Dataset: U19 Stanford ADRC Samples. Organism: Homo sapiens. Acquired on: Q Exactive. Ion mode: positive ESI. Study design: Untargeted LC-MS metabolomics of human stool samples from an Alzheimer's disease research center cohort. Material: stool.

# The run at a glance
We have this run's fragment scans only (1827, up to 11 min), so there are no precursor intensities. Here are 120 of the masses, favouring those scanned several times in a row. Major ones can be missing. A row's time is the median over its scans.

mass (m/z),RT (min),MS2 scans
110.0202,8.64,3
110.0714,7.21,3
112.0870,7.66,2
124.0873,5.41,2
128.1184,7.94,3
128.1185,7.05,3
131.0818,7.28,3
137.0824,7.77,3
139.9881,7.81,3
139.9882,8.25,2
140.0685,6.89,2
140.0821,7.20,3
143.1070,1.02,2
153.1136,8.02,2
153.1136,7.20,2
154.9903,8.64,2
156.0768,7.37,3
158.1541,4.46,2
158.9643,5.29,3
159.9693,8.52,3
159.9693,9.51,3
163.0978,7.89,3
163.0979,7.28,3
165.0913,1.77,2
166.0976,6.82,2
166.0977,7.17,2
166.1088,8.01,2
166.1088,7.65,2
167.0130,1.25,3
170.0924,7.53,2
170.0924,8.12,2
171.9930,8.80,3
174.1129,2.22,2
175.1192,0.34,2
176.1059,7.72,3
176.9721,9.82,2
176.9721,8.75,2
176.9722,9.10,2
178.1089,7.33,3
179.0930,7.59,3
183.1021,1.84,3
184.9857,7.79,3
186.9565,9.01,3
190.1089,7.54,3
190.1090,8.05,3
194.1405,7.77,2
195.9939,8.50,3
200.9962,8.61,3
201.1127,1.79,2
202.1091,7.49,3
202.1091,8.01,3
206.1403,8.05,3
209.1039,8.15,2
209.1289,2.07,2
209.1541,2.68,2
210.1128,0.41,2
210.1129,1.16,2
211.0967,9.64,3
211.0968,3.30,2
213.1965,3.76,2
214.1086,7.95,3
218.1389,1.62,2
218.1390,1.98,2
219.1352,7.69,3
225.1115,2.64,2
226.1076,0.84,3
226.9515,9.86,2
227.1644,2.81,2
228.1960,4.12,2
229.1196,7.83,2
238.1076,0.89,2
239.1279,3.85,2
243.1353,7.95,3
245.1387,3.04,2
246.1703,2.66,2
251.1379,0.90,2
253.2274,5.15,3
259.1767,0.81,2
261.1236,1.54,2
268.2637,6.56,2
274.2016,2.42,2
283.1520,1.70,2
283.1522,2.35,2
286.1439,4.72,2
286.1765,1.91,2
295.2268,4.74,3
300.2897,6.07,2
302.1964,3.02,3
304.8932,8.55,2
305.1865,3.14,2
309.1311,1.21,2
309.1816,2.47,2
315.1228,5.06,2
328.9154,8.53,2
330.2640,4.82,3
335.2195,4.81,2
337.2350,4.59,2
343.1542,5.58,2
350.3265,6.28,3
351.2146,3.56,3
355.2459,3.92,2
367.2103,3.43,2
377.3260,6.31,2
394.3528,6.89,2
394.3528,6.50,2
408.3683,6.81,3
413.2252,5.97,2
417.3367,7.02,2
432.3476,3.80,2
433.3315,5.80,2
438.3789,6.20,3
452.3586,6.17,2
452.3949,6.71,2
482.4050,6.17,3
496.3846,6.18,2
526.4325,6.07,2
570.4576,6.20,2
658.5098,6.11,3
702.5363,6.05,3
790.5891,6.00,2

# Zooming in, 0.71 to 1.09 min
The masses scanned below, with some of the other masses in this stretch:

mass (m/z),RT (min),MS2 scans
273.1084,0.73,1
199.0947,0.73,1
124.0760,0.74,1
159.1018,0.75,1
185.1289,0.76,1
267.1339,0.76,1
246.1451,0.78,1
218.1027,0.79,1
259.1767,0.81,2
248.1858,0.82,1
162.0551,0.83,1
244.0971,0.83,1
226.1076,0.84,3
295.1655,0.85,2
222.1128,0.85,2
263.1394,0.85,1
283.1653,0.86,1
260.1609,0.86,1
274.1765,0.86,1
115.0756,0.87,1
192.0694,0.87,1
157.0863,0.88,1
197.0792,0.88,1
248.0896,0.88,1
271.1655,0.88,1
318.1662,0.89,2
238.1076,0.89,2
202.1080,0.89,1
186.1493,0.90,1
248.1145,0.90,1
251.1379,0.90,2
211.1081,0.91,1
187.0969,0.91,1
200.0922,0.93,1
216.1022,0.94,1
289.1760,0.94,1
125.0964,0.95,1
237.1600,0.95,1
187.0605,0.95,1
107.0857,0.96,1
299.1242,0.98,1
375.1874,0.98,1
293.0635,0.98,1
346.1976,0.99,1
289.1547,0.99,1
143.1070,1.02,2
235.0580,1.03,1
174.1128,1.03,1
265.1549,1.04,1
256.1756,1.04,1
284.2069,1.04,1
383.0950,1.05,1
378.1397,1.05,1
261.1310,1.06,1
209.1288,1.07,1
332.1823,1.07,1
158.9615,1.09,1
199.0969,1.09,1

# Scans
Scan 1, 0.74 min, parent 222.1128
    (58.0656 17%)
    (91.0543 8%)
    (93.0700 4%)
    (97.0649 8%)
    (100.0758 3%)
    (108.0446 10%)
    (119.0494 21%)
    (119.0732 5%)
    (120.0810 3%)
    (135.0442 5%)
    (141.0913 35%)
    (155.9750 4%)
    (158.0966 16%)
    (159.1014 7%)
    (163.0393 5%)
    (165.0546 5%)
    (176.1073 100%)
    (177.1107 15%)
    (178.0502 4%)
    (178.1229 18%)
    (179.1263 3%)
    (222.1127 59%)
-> Composition C12H16NO3+; not identified further. May be an in-source fragment.
Assigned peaks: 222.1127 C12H16NO3+ (precursor) | 178.1229 C11H16NO+ loss of CO2 | 178.0502 C9H8NO3+ loss of C3H8 | 176.1073 C11H14NO+ loss of CH2O2 | 165.0546 C9H9O3+ loss of C3H7N | 163.0393 C9H7O3+ loss of C3H9N | 158.0966 C11H12N+ loss of CH2O2 + H2O | 141.0913 C8H13O2+ loss of C4H3NO | 135.0442 C8H7O2+ loss of C4H9NO | 119.0494 C8H7O+ loss of C4H9NO2 | 108.0446 C6H6NO+ loss of C6H10O2 | 97.0649 C6H9O+ loss of C6H7NO2 | 93.0700 C7H9+ loss of C5H7NO3 | 91.0543 C7H7+ loss of C5H9NO3 | 58.0656 C3H8N+ loss of C9H8O3

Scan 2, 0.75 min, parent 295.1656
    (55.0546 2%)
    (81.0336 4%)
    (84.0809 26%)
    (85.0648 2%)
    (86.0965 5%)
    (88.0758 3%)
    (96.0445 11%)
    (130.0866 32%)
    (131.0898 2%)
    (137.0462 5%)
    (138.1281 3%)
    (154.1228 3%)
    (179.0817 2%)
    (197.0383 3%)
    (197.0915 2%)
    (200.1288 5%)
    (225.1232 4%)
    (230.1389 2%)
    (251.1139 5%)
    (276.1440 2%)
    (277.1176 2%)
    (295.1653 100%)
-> Composition C15H23N2O4+; not identified further. Likely class: Carboxylic acids and derivatives.
Assigned peaks: 295.1653 C15H23N2O4+ (precursor) | 230.1389 C11H20NO4+ loss of C4H3N | 225.1232 C11H17N2O3+ loss of C4H6O | 200.1288 C10H18NO3+ loss of C5H5NO | 197.0915 C9H13N2O3+ loss of C6H10O | 179.0817 C9H11N2O2+ loss of C6H12O2 | 154.1228 C9H16NO+ loss of C6H7NO3 | 138.1281 C9H16N+ loss of C6H7NO4 | 130.0866 C6H12NO2+ loss of C9H11NO2 | 96.0445 C5H6NO+ loss of C10H17NO3 | 88.0758 C4H10NO+ | 86.0965 C5H12N+ | 85.0648 C5H9O+ | 84.0809 C5H10N+ | 81.0336 C5H5O+ | 55.0546 C4H7+

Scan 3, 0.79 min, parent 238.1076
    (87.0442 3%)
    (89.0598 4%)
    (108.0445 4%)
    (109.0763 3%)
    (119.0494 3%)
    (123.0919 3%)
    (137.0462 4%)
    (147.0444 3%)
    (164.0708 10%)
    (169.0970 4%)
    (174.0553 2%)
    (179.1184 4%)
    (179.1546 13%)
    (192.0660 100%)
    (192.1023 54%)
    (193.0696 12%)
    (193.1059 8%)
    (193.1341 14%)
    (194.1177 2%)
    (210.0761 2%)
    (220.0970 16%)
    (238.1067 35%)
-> C12H16NO4+; most likely C12H15NO4 as [M+H]+. No structure assigned.
Assigned peaks: 238.1067 C12H16NO4+ (precursor) | 220.0970 C12H14NO3+ loss of H2O | 192.1023 C11H14NO2+ loss of CH2O2 | 192.0660 C10H10NO3+ loss of C2H6O | 164.0708 C9H10NO2+ loss of C3H6O2 | 89.0598 C4H9O2+ loss of C8H7NO2

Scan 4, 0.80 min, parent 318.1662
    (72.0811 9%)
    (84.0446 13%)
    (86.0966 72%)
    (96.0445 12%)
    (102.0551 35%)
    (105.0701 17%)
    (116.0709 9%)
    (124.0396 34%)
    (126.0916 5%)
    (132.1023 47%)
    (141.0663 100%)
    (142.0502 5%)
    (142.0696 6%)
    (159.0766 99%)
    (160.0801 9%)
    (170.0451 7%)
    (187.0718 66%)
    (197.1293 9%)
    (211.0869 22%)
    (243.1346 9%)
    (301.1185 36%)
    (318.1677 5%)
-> C13H24N3O6+; most likely C13H23N3O6 as [M+H]+. No structure assigned. Likely class: Carboxylic acids and derivatives.
Ranked candidates for C13H23N3O6 [M+H]+: Gly-Glu-Ile, CCC(C)C(NC(=O)C(CCC(=O)O)NC(=O)CN)C(=O)O (0.10) | Gly-Glu-Leu, CC(C)CC(NC(=O)C(CCC(=O)O)NC(=O)CN)C(=O)O (0.09) | something else (0.81)
Assigned peaks: 318.1677 C13H24N3O6+ (precursor) | 243.1346 C11H19N2O4+ loss of C2H5NO2 | 197.1293 C10H17N2O2+ loss of C3H7NO4 | 187.0718 C7H11N2O4+ loss of C6H13NO2 | 170.0451 C7H8NO4+ loss of C6H16N2O2 | 159.0766 C6H11N2O3+ loss of C7H13NO3 | 142.0502 C6H8NO3+ loss of C7H16N2O3 | 141.0663 C6H9N2O2+ loss of C7H15NO4 | 132.1023 C6H14NO2+ loss of C7H10N2O4 | 126.0916 C7H12NO+ loss of C6H12N2O5 | 124.0396 C6H6NO2+ loss of C7H18N2O4 | 116.0709 C5H10NO2+ | 105.0701 C8H9+ | 102.0551 C4H8NO2+ | 96.0445 C5H6NO+ | 86.0966 C5H12N+ | 84.0446 C4H6NO+ | 72.0811 C4H10N+

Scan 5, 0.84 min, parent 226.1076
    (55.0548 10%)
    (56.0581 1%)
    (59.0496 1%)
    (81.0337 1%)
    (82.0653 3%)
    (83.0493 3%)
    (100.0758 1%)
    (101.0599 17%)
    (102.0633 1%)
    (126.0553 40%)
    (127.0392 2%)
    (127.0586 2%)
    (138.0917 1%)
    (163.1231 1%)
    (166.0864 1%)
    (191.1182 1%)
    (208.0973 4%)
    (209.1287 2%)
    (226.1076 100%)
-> C11H16NO4+; most likely C11H15NO4 as [M+H]+. No structure assigned.
Ranked candidates for C11H15NO4 [M+H]+: 5-(3-hydroxy-2-methyl-4-oxo-1-pyridinyl)pentanoic acid, Cc1c(O)c(=O)ccn1CCCCC(=O)O (0.17) | Cc1cc(O)cc(=O)n1CCCCC(=O)O (in silico) (0.06) | something else (0.77)
Assigned peaks: 226.1076 C11H16NO4+ (precursor) | 208.0973 C11H14NO3+ loss of H2O | 127.0392 C6H7O3+ loss of C5H9NO | 126.0553 C6H8NO2+ loss of C5H8O2 | 101.0599 C5H9O2+ loss of C6H7NO2 | 83.0493 C5H7O+ loss of C6H9NO3 | 82.0653 C5H8N+ loss of C6H8O4 | 55.0548 C4H7+ loss of C7H9NO4

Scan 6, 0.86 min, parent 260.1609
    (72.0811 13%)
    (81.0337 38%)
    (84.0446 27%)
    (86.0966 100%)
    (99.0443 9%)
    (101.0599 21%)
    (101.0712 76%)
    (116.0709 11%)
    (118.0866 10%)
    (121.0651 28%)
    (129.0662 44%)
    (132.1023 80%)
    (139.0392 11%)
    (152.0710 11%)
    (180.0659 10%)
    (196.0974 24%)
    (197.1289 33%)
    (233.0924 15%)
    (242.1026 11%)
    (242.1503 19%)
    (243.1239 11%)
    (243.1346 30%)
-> C11H22N3O4+; most likely C11H21N3O4 as [M+H]+. No structure assigned.
Assigned peaks: 243.1346 C11H19N2O4+ loss of NH3 | 242.1503 C11H20N3O3+ loss of H2O | 197.1289 C10H17N2O2+ loss of CH5NO2 | 196.0974 C10H14NO3+ | 152.0710 C8H10NO2+ | 139.0392 C7H7O3+ | 132.1023 C6H14NO2+ loss of C5H8N2O2 | 129.0662 C5H9N2O2+ loss of C6H13NO2 | 121.0651 C8H9O+ | 118.0866 C5H12NO2+ loss of C6H10N2O2 | 116.0709 C5H10NO2+ loss of C6H12N2O2 | 101.0712 C4H9N2O+ loss of C7H13NO3 | 101.0599 C5H9O2+ loss of C6H13N3O2 | 99.0443 C5H7O2+ loss of C6H15N3O2 | 86.0966 C5H12N+ loss of C6H10N2O4 | 84.0446 C4H6NO+ loss of C7H16N2O3 | 81.0337 C5H5O+ loss of C6H17N3O3 | 72.0811 C4H10N+ loss of C7H12N2O4

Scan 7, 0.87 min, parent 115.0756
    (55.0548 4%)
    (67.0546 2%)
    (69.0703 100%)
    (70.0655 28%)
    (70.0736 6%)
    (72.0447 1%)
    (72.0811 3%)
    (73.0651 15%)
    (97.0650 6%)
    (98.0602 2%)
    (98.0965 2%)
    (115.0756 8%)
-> Level 2: Gamma-Caprolactone | C6H10O2 | [M+H]+ | CCC1CCC(=O)O1.
Assigned peaks: 115.0756 C6H11O2+ (precursor) | 97.0650 C6H9O+ loss of H2O | 73.0651 C4H9O+ loss of C2H2O | 69.0703 C5H9+ loss of CH2O2 | 67.0546 C5H7+ loss of CH4O2 | 55.0548 C4H7+ loss of C2H4O2

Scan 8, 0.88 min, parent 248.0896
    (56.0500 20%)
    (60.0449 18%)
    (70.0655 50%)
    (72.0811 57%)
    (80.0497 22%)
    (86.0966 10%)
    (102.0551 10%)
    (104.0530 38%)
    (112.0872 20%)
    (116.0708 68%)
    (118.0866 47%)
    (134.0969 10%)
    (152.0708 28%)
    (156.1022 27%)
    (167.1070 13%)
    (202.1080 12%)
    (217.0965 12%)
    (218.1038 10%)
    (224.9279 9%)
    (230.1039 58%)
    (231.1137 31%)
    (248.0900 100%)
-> Appears at about the same time as scan 5, and together they fit one molecule, C11H15NO4, as [M+H]+ there and [M+Na]+ here. That would make the ion C11H15NNaO4+.
Assigned peaks: 248.0900 C11H15NNaO4+ (precursor) | 167.1070 C10H15O2+ loss of CNNaO2 | 156.1022 C8H14NO2+ loss of C3HNaO2 | 152.0708 C8H10NO2+ loss of C3H5NaO2 | 134.0969 C9H12N+ loss of C2H3NaO4 | 118.0866 C5H12NO2+ loss of C6H3NaO2 | 116.0708 C5H10NO2+ loss of C6H5NaO2 | 102.0551 C4H8NO2+ loss of C7H7NaO2 | 86.0966 C5H12N+ loss of C6H3NaO4 | 80.0497 C5H6N+ loss of C6H9NaO4 | 72.0811 C4H10N+ loss of C7H5NaO4 | 70.0655 C4H8N+ loss of C7H7NaO4 | 60.0449 C2H6NO+ loss of C9H9NaO3 | 56.0500 C3H6N+ loss of C8H9NaO4

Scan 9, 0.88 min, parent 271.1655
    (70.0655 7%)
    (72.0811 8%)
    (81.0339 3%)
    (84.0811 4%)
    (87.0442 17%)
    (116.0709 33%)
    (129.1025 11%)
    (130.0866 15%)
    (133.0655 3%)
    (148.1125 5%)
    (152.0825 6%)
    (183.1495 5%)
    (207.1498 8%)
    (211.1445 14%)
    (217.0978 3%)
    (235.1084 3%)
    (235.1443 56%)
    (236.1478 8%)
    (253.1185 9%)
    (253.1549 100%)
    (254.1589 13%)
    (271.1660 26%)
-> C13H23N2O4+; most likely C13H22N2O4 as [M+H]+. No structure assigned.
Assigned peaks: 271.1660 C13H23N2O4+ (precursor) | 253.1549 C13H21N2O3+ loss of H2O | 235.1443 C13H19N2O2+ loss of 2 H2O | 211.1445 C11H19N2O2+ loss of C2H4O2 | 207.1498 C12H19N2O+ loss of CH2O2 + H2O | 183.1495 C10H19N2O+ loss of C3H4O3 | 148.1125 C10H14N+ loss of C3H9NO4 | 130.0866 C6H12NO2+ loss of C7H11NO2 | 129.1025 C6H13N2O+ loss of C7H10O3 | 116.0709 C5H10NO2+ loss of C8H13NO2 | 87.0442 C4H7O2+ loss of C9H16N2O2 | 84.0811 C5H10N+ loss of C8H13NO4 | 72.0811 C4H10N+ loss of C9H13NO4 | 70.0655 C4H8N+

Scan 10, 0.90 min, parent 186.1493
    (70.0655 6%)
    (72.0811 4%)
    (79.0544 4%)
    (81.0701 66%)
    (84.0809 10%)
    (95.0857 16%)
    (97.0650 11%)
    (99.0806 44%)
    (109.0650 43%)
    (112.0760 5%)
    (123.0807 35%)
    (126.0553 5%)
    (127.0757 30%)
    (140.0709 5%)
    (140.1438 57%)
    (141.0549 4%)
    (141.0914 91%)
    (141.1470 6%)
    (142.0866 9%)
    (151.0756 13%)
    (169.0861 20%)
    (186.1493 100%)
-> C10H20NO2+; most likely C10H19NO2 as [M+H]+. No structure assigned.
Assigned peaks: 186.1493 C10H20NO2+ (precursor) | 142.0866 C7H12NO2+ loss of C3H8 | 141.0914 C8H13O2+ loss of C2H7N | 140.1438 C9H18N+ loss of CH2O2 | 127.0757 C7H11O2+ loss of C3H9N | 123.0807 C8H11O+ | 112.0760 C6H10NO+ loss of C4H10O | 109.0650 C7H9O+ | 99.0806 C6H11O+ loss of C4H9NO | 97.0650 C6H9O+ loss of C4H11NO | 95.0857 C7H11+ loss of C3H9NO2 | 84.0809 C5H10N+ loss of C5H10O2 | 81.0701 C6H9+ loss of C4H11NO2 | 79.0544 C6H7+ | 72.0811 C4H10N+ loss of C6H10O2 | 70.0655 C4H8N+ loss of C6H12O2

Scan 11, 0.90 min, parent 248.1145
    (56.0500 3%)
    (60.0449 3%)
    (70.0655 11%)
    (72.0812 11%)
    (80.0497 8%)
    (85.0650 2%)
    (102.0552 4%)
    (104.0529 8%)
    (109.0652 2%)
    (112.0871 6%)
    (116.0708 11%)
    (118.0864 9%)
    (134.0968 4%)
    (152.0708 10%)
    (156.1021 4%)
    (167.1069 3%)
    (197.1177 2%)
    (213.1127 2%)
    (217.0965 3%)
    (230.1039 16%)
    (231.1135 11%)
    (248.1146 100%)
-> Best ion formula, uncertain: C11H14N5O2+.
Assigned peaks: 248.1146 C11H14N5O2+ (precursor) | 230.1039 C11H12N5O+ loss of H2O | 217.0965 C10H11N5O+• | 152.0708 C8H10NO2+ loss of C3H4N4 | 134.0968 C9H12N+ loss of C2H2N4O2 | 116.0708 C5H10NO2+ loss of C6H4N4 | 112.0871 C5H10N3+ loss of C6H4N2O2 | 109.0652 C7H9O+ loss of C4H5N5O | 102.0552 C4H8NO2+ loss of C7H6N4 | 85.0650 C5H9O+ loss of C6H5N5O | 80.0497 C5H6N+ loss of C6H8N4O2 | 72.0812 C4H10N+ loss of C7H4N4O2 | 70.0655 C4H8N+ loss of C7H6N4O2 | 60.0449 C2H6NO+ loss of C9H8N4O | 56.0500 C3H6N+ loss of C8H8N4O2

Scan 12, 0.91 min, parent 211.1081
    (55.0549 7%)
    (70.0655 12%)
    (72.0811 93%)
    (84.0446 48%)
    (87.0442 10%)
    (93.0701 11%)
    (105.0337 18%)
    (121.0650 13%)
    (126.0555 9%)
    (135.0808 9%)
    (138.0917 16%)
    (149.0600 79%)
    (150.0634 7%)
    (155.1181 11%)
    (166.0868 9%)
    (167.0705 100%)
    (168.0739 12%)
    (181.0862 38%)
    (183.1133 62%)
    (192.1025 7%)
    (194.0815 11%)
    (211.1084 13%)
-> C10H15N2O3+; most likely C10H14N2O3 as [M+H]+. No structure assigned.
Assigned peaks: 211.1084 C10H15N2O3+ (precursor) | 194.0815 C10H12NO3+ loss of NH3 | 183.1133 C9H15N2O2+ loss of CO | 167.0705 C9H11O3+ loss of CH4N2 | 166.0868 C9H12NO2+ loss of CH3NO | 155.1181 C8H15N2O+ loss of C2O2 | 149.0600 C9H9O2+ loss of CH6N2O | 138.0917 C8H12NO+ loss of C2H3NO2 | 135.0808 C9H11O+ loss of CH4N2O2 | 126.0555 C6H8NO2+ loss of C4H7NO | 121.0650 C8H9O+ loss of C2H6N2O2 | 105.0337 C7H5O+ loss of C3H10N2O2 | 93.0701 C7H9+ loss of C3H6N2O3 | 87.0442 C4H7O2+ loss of C6H8N2O | 84.0446 C4H6NO+ loss of C6H9NO2 | 72.0811 C4H10N+ loss of C6H5NO3 | 70.0655 C4H8N+ loss of C6H7NO3 | 55.0549 C4H7+ loss of C6H8N2O3

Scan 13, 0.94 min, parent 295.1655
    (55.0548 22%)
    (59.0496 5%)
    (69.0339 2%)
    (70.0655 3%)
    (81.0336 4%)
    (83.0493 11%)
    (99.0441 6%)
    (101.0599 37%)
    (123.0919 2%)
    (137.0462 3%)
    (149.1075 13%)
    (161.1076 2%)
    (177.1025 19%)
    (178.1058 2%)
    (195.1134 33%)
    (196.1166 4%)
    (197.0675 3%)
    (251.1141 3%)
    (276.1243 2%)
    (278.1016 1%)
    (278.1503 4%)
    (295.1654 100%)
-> Composition C15H23N2O4+; not identified further.
Assigned peaks: 295.1654 C15H23N2O4+ (precursor) | 195.1134 C10H15N2O2+ loss of C5H8O2 | 177.1025 C10H13N2O+ loss of C5H10O3 | 161.1076 C10H13N2+ loss of C5H10O4 | 149.1075 C9H13N2+ loss of C6H10O4 | 123.0919 C7H11N2+ loss of C8H12O4 | 101.0599 C5H9O2+ loss of C10H14N2O2 | 99.0441 C5H7O2+ loss of C10H16N2O2 | 83.0493 C5H7O+ | 81.0336 C5H5O+ | 70.0655 C4H8N+ | 69.0339 C4H5O+ | 59.0496 C3H7O+ | 55.0548 C4H7+

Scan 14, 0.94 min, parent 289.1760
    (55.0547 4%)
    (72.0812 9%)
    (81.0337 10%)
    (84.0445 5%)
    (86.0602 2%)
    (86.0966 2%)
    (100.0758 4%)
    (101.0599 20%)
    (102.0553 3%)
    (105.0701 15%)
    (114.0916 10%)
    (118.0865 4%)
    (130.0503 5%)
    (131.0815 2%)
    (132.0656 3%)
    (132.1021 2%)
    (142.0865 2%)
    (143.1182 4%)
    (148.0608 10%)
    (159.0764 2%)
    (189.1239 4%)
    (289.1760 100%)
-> C13H25N2O5+; most likely C13H24N2O5 as [M+H]+. No structure assigned.
Assigned peaks: 289.1760 C13H25N2O5+ (precursor) | 189.1239 C8H17N2O3+ loss of C5H8O2 | 159.0764 C6H11N2O3+ loss of C7H14O2 | 148.0608 C5H10NO4+ loss of C8H15NO | 143.1182 C7H15N2O+ loss of C6H10O4 | 142.0865 C7H12NO2+ loss of C6H13NO3 | 132.1021 C6H14NO2+ loss of C7H11NO3 | 132.0656 C5H10NO3+ loss of C8H15NO2 | 131.0815 C5H11N2O2+ loss of C8H14O3 | 130.0503 C5H8NO3+ loss of C8H17NO2 | 118.0865 C5H12NO2+ loss of C8H13NO3 | 114.0916 C6H12NO+ loss of C7H13NO4 | 105.0701 C8H9+ | 102.0553 C4H8NO2+ loss of C9H17NO3 | 101.0599 C5H9O2+ loss of C8H16N2O3 | 100.0758 C5H10NO+ loss of C8H15NO4 | 86.0966 C5H12N+ | 86.0602 C4H8NO+ | 84.0445 C4H6NO+ | 81.0337 C5H5O+ | 72.0812 C4H10N+ | 55.0547 C4H7+

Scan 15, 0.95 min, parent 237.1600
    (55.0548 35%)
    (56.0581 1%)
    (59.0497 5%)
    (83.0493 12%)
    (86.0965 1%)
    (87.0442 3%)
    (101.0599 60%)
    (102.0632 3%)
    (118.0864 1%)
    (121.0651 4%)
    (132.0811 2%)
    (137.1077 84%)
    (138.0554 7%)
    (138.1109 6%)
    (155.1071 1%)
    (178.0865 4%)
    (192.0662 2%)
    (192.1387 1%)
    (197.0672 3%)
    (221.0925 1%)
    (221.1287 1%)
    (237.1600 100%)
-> Composition C13H21N2O2+; not identified further.
Assigned peaks: 237.1600 C13H21N2O2+ (precursor) | 178.0865 C10H12NO2+ loss of C3H9N | 138.0554 C7H8NO2+ loss of C6H13N | 137.1077 C8H13N2+ loss of C5H8O2 | 121.0651 C8H9O+ loss of C5H12N2O | 101.0599 C5H9O2+ loss of C8H12N2 | 83.0493 C5H7O+ loss of C8H14N2O | 59.0497 C3H7O+ loss of C10H14N2O | 55.0548 C4H7+ loss of C9H14N2O2

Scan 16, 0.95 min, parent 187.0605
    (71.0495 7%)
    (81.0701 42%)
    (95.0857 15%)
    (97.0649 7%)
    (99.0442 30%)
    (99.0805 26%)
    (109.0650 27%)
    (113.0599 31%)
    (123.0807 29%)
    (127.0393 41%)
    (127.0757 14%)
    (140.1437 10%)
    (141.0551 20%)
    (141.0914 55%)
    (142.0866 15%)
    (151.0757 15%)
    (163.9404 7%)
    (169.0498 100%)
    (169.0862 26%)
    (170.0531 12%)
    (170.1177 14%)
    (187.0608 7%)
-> C8H11O5+; most likely C8H10O5 as [M+H]+. No structure assigned.
Assigned peaks: 187.0608 C8H11O5+ (precursor) | 169.0498 C8H9O4+ loss of H2O | 141.0551 C7H9O3+ loss of CH2O2 | 127.0393 C6H7O3+ loss of C2H4O2 | 113.0599 C6H9O2+ loss of C2H2O3 | 109.0650 C7H9O+ loss of CH2O4 | 99.0805 C6H11O+ loss of C2O4 | 99.0442 C5H7O2+ loss of C3H4O3 | 97.0649 C6H9O+ loss of C2H2O4 | 81.0701 C6H9+ loss of C2H2O5 | 71.0495 C4H7O+ loss of C4H4O4

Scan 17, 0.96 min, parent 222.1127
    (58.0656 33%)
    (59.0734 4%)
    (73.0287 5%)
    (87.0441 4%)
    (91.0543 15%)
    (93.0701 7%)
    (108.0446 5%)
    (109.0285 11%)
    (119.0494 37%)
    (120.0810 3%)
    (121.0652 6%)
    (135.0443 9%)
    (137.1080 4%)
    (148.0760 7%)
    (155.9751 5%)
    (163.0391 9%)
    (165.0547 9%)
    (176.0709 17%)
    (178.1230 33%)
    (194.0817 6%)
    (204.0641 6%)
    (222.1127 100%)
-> Composition C12H16NO3+; not identified further.
Assigned peaks: 222.1127 C12H16NO3+ (precursor) | 194.0817 C10H12NO3+ loss of C2H4 | 178.1230 C11H16NO+ loss of CO2 | 176.0709 C10H10NO2+ loss of C2H6O | 165.0547 C9H9O3+ loss of C3H7N | 163.0391 C9H7O3+ loss of C3H9N | 148.0760 C9H10NO+ loss of C3H6O2 | 135.0443 C8H7O2+ loss of C4H9NO | 121.0652 C8H9O+ loss of C4H7NO2 | 120.0810 C8H10N+ loss of C4H6O3 | 119.0494 C8H7O+ loss of C4H9NO2 | 109.0285 C6H5O2+ loss of C6H11NO | 108.0446 C6H6NO+ loss of C6H10O2 | 93.0701 C7H9+ loss of C5H7NO3 | 91.0543 C7H7+ loss of C5H9NO3 | 87.0441 C4H7O2+ loss of C8H9NO | 73.0287 C3H5O2+ loss of C9H11NO | 58.0656 C3H8N+ loss of C9H8O3

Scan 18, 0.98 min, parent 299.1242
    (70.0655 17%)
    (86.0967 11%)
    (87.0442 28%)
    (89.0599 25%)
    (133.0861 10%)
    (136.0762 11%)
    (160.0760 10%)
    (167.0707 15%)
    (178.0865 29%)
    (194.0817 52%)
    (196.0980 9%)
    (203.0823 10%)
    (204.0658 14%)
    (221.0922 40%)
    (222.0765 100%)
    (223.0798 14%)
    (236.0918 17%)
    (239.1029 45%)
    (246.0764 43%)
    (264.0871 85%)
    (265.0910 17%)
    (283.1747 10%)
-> Best ion formula, uncertain: C13H19N2O6+.
Ranked candidates for C13H15NO6 [M+NH4]+: O=C(O)CCc1cc(O)c2n(c1=O)C(C(=O)O)CCC2 (0.16) | something else (0.84)
Assigned peaks: 264.0871 C13H14NO5+ loss of H2O + NH3 | 246.0764 C13H12NO4+ loss of 2 H2O + NH3 | 239.1029 C11H15N2O4+ loss of C2H4O2 | 236.0918 C12H14NO4+ loss of CH5NO2 | 222.0765 C11H12NO4+ loss of C2H7NO2 | 221.0922 C11H13N2O3+ loss of C2H6O3 | 204.0658 C11H10NO3+ | 203.0823 C11H11N2O2+ | 196.0980 C10H14NO3+ loss of C3H5NO3 | 194.0817 C10H12NO3+ loss of C3H7NO3 | 178.0865 C10H12NO2+ loss of C3H7NO4 | 167.0707 C9H11O3+ loss of C4H8N2O3 | 160.0760 C10H10NO+ loss of C3H9NO5 | 136.0762 C8H10NO+ loss of C5H9NO5 | 133.0861 C6H13O3+ loss of C7H6N2O3 | 89.0599 C4H9O2+ | 87.0442 C4H7O2+ | 86.0967 C5H12N+ | 70.0655 C4H8N+

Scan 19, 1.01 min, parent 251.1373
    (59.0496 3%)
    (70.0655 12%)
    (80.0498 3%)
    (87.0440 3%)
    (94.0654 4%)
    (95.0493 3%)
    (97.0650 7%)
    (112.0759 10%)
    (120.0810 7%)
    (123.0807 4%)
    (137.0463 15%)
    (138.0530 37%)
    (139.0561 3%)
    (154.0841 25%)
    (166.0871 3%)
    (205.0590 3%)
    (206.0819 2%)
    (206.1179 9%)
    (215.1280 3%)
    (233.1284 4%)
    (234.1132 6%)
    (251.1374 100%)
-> C11H20N2NaO3+; most likely C11H20N2O3 as [M+Na]+. No structure assigned. This ion alone may not settle the call.
Assigned peaks: 251.1374 C11H20N2NaO3+ (precursor) | 166.0871 C9H12NO2+ | 154.0841 C6H13NNaO2+ loss of C5H7NO | 138.0530 C5H9NNaO2+ loss of C6H11NO | 123.0807 C8H11O+ loss of C3H9N2NaO2 | 120.0810 C8H10N+ | 112.0759 C6H10NO+ loss of C5H10NNaO2 | 97.0650 C6H9O+ loss of C5H11N2NaO2 | 95.0493 C6H7O+ loss of C5H13N2NaO2 | 94.0654 C6H8N+ loss of C5H12NNaO3 | 87.0440 C4H7O2+ loss of C7H13N2NaO | 80.0498 C5H6N+ loss of C6H14NNaO3 | 70.0655 C4H8N+ loss of C7H12NNaO3 | 59.0496 C3H7O+ loss of C8H13N2NaO2

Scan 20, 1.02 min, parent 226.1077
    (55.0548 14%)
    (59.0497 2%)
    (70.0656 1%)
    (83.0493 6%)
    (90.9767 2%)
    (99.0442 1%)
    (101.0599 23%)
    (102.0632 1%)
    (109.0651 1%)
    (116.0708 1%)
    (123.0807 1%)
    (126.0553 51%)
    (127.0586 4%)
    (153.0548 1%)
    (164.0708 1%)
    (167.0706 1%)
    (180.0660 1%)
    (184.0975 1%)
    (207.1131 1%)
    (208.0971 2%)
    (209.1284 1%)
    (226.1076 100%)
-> C11H16NO4+; most likely C11H15NO4 as [M+H]+. No structure assigned.
Ranked candidates for C11H15NO4 [M+H]+: 5-(3-hydroxy-2-methyl-4-oxo-1-pyridinyl)pentanoic acid, Cc1c(O)c(=O)ccn1CCCCC(=O)O (0.17) | Cc1cc(O)cc(=O)n1CCCCC(=O)O (in silico) (0.06) | something else (0.77)
Assigned peaks: 226.1076 C11H16NO4+ (precursor) | 126.0553 C6H8NO2+ loss of C5H8O2 | 101.0599 C5H9O2+ loss of C6H7NO2 | 83.0493 C5H7O+ loss of C6H9NO3 | 59.0497 C3H7O+ loss of C8H9NO3 | 55.0548 C4H7+ loss of C7H9NO4

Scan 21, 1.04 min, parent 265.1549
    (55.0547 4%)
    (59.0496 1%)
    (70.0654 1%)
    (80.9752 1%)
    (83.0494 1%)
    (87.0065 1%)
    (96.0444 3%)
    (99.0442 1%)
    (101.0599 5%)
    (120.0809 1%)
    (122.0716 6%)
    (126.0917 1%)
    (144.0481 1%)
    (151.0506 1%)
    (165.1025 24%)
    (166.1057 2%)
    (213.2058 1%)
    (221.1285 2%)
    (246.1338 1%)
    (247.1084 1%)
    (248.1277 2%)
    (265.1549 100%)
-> Composition C14H21N2O3+; not identified further.
Assigned peaks: 265.1549 C14H21N2O3+ (precursor) | 248.1277 C14H18NO3+ loss of NH3 | 221.1285 C12H17N2O2+ loss of C2H4O | 165.1025 C9H13N2O+ loss of C5H8O2 | 120.0809 C8H10N+ loss of C6H11NO3 | 101.0599 C5H9O2+ loss of C9H12N2O | 99.0442 C5H7O2+ loss of C9H14N2O | 96.0444 C5H6NO+ loss of C9H15NO2 | 83.0494 C5H7O+ loss of C9H14N2O2 | 59.0496 C3H7O+ | 55.0547 C4H7+

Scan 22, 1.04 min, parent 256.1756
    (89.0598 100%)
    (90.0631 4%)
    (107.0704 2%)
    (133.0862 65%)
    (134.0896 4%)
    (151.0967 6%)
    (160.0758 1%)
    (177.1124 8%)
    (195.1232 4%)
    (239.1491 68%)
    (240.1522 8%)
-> C10H22O6, seen as [M+NH4]+; assigned to pentaethylene glycol, OCCOCCOCCOCCOCCO.
Ranked candidates for C10H22O6 [M+NH4]+: pentaethylene glycol, OCCOCCOCCOCCOCCO (0.91) | something else (0.09)
Assigned peaks: 239.1491 C10H23O6+ loss of NH3 | 195.1232 C8H19O5+ (piece *OCCOCCOCCOCCO) | 177.1124 C8H17O4+ (piece *CCOCCOCCOCCO) | 151.0967 C6H15O4+ (piece *OCCOCCOCCO) | 133.0862 C6H13O3+ (piece *CCOCCOCCO) | 89.0598 C4H9O2+ (piece *CCOCCO)

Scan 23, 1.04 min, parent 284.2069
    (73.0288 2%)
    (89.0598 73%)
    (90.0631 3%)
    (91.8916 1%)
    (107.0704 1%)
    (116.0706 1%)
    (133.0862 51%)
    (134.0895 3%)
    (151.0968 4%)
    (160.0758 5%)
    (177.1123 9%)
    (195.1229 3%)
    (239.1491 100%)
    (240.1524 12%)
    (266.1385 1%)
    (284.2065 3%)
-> Tentatively 3,6,9,12,15-Pentaoxaheptadecan-1-ol, CCOCCOCCOCCOCCOCCO (C12H26O6, [M+NH4]+).
Ranked candidates for C12H26O6 [M+NH4]+: 3,6,9,12,15-Pentaoxaheptadecan-1-ol, CCOCCOCCOCCOCCOCCO (0.55) | something else (0.45)
Assigned peaks: 284.2065 C12H30NO6+ (precursor) | 239.1491 C10H23O6+ loss of C2H7N | 151.0968 C6H15O4+ loss of C6H15NO2 | 133.0862 C6H13O3+ | 89.0598 C4H9O2+

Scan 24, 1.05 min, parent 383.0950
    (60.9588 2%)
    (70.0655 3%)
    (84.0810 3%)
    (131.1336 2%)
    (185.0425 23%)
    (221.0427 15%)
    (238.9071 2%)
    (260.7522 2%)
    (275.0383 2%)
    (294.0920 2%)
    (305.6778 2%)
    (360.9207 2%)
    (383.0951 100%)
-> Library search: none. No formula scored well. Mass differences fit C6H10O5 to 221.0427. Fragments with one fitting formula: 84.0810 C5H10N+, 70.0655 C4H8N+.

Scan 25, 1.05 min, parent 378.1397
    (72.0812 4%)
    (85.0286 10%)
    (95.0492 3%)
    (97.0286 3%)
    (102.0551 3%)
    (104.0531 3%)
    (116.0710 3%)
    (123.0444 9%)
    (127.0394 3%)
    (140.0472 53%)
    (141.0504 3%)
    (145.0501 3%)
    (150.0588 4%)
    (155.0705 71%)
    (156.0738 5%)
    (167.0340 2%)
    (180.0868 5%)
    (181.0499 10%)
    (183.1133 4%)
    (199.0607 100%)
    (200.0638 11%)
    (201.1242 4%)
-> [M+NH4]+ of C15H20O10: Glucosyringic acid, COc1cc(C(=O)O)cc(OC)c1OC1OC(CO)C(O)C(O)C1O, or an isomer much like it.
Ranked candidates for C15H20O10 [M+NH4]+: Glucosyringic acid, COc1cc(C(=O)O)cc(OC)c1OC1OC(CO)C(O)C(O)C1O (0.40) | Benzoic acid + 1O, 2MeO, O-Hex, COc1cc(C(=O)OC2OC(CO)C(O)C(O)C2O)cc(OC)c1O (0.12) | something else (0.48)
Assigned peaks: 199.0607 C9H11O5+ loss of C6H13NO5 | 181.0499 C9H9O4+ loss of C6H15NO6 | 180.0868 C6H14NO5+ loss of C9H10O5 | 155.0705 C8H11O3+ | 140.0472 C7H8O3+• | 123.0444 C7H7O2+ | 85.0286 C4H5O2+

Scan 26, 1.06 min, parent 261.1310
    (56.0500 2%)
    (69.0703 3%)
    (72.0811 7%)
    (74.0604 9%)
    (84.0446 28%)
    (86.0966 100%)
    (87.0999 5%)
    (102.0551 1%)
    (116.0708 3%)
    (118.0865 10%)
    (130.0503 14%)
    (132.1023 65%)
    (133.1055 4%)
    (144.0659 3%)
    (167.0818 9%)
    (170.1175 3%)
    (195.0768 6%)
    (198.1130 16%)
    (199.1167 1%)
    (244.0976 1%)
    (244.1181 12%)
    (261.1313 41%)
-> Comes out with scan 22, and the two masses fit one molecule, C10H22O6, as [M+NH4]+ there and [M+Na]+ here. Without that clue: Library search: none. Formula candidates: C8H17N6O4+ 0.16. Fragments with one fitting formula: 167.0818 C8H11N2O2+, 132.1023 C6H14NO2+, 118.0865 C5H12NO2+, 86.0966 C5H12N+, 84.0446 C4H6NO+, 74.0604 C3H8NO+, 72.0811 C4H10N+. Often a marker: 86.0966 (leucine or isoleucine immonium), 84.0446 (glutamate or glutamine fragment); isomers are possible.

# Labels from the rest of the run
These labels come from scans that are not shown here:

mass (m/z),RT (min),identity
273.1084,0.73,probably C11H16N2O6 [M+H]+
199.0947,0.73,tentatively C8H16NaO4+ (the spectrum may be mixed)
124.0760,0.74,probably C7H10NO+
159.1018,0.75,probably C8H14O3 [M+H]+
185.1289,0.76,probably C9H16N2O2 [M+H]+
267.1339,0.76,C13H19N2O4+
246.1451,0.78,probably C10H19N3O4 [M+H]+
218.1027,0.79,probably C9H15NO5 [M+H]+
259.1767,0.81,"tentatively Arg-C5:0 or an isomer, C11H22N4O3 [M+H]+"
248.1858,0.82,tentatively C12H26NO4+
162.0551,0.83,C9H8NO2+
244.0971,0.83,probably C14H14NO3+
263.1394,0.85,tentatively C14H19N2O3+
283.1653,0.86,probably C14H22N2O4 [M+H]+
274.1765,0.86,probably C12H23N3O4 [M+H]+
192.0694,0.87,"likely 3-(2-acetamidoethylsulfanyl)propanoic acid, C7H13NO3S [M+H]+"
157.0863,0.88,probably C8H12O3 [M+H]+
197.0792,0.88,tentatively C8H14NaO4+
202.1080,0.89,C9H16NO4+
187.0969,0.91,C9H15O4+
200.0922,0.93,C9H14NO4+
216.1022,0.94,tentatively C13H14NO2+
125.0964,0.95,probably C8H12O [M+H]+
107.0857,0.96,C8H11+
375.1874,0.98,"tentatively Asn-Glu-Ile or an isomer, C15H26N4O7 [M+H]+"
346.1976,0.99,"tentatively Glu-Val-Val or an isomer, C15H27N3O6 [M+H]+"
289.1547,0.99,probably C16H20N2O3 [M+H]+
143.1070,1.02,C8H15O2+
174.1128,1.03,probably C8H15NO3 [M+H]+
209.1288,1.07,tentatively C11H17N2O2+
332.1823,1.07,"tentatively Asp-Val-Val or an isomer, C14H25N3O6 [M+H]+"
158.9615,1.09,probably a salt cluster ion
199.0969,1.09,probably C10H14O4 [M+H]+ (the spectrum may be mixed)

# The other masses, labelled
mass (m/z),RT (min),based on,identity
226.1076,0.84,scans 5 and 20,probably C11H15NO4 [M+H]+
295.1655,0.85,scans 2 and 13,C15H23N2O4+
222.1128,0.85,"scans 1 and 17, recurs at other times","C12H16NO3+ (perhaps background, or a peak's tail)"
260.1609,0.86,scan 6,probably C11H21N3O4 [M+H]+
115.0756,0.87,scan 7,"putatively Gamma-Caprolactone, C6H10O2 [M+H]+"
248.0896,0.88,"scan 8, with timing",probably [M+Na]+ of the molecule that gives 226.1076 (C11H15NO4)
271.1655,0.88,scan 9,probably C13H22N2O4 [M+H]+
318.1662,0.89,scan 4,probably C13H23N3O6 [M+H]+
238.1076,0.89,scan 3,probably C12H15NO4 [M+H]+
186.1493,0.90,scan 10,probably C10H19NO2 [M+H]+
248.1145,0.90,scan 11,tentatively C11H14N5O2+
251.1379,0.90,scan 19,probably C11H20N2O3 [M+Na]+
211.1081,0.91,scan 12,probably C10H14N2O3 [M+H]+
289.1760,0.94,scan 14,probably C13H24N2O5 [M+H]+
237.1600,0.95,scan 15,C13H21N2O2+
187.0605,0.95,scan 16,probably C8H10O5 [M+H]+
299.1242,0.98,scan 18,tentatively C13H19N2O6+
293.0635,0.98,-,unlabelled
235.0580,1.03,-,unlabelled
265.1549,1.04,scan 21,C14H21N2O3+
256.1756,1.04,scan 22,"pentaethylene glycol, C10H22O6 [M+NH4]+, usually a lab contaminant"
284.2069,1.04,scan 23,"tentatively 3,6,9,12,15-Pentaoxaheptadecan-1-ol, C12H26O6 [M+NH4]+, usually a lab contaminant"
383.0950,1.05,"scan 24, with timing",probably [M+Na]+ of the molecule that gives 378.1397 (Glucosyringic acid or an isomer)
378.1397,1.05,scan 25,"Glucosyringic acid or an isomer, C15H20O10 [M+NH4]+"
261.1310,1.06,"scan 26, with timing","probably [M+Na]+ of the molecule that gives 256.1756 (pentaethylene glycol), usually a lab contaminant"

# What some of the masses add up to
- At 0.84 min, 2 masses probably come from one molecule, C11H15NO4: 226.1076 [M+H]+ and 248.0896 [M+Na]+.
- At 1.04 min, 2 masses probably come from one molecule, pentaethylene glycol (C10H22O6), usually a lab contaminant: 256.1756 [M+NH4]+ and 261.1310 [M+Na]+.
- At 1.05 min, 2 masses probably come from one molecule, Glucosyringic acid or an isomer (C15H20O10): 378.1397 [M+NH4]+ and 383.0950 [M+Na]+.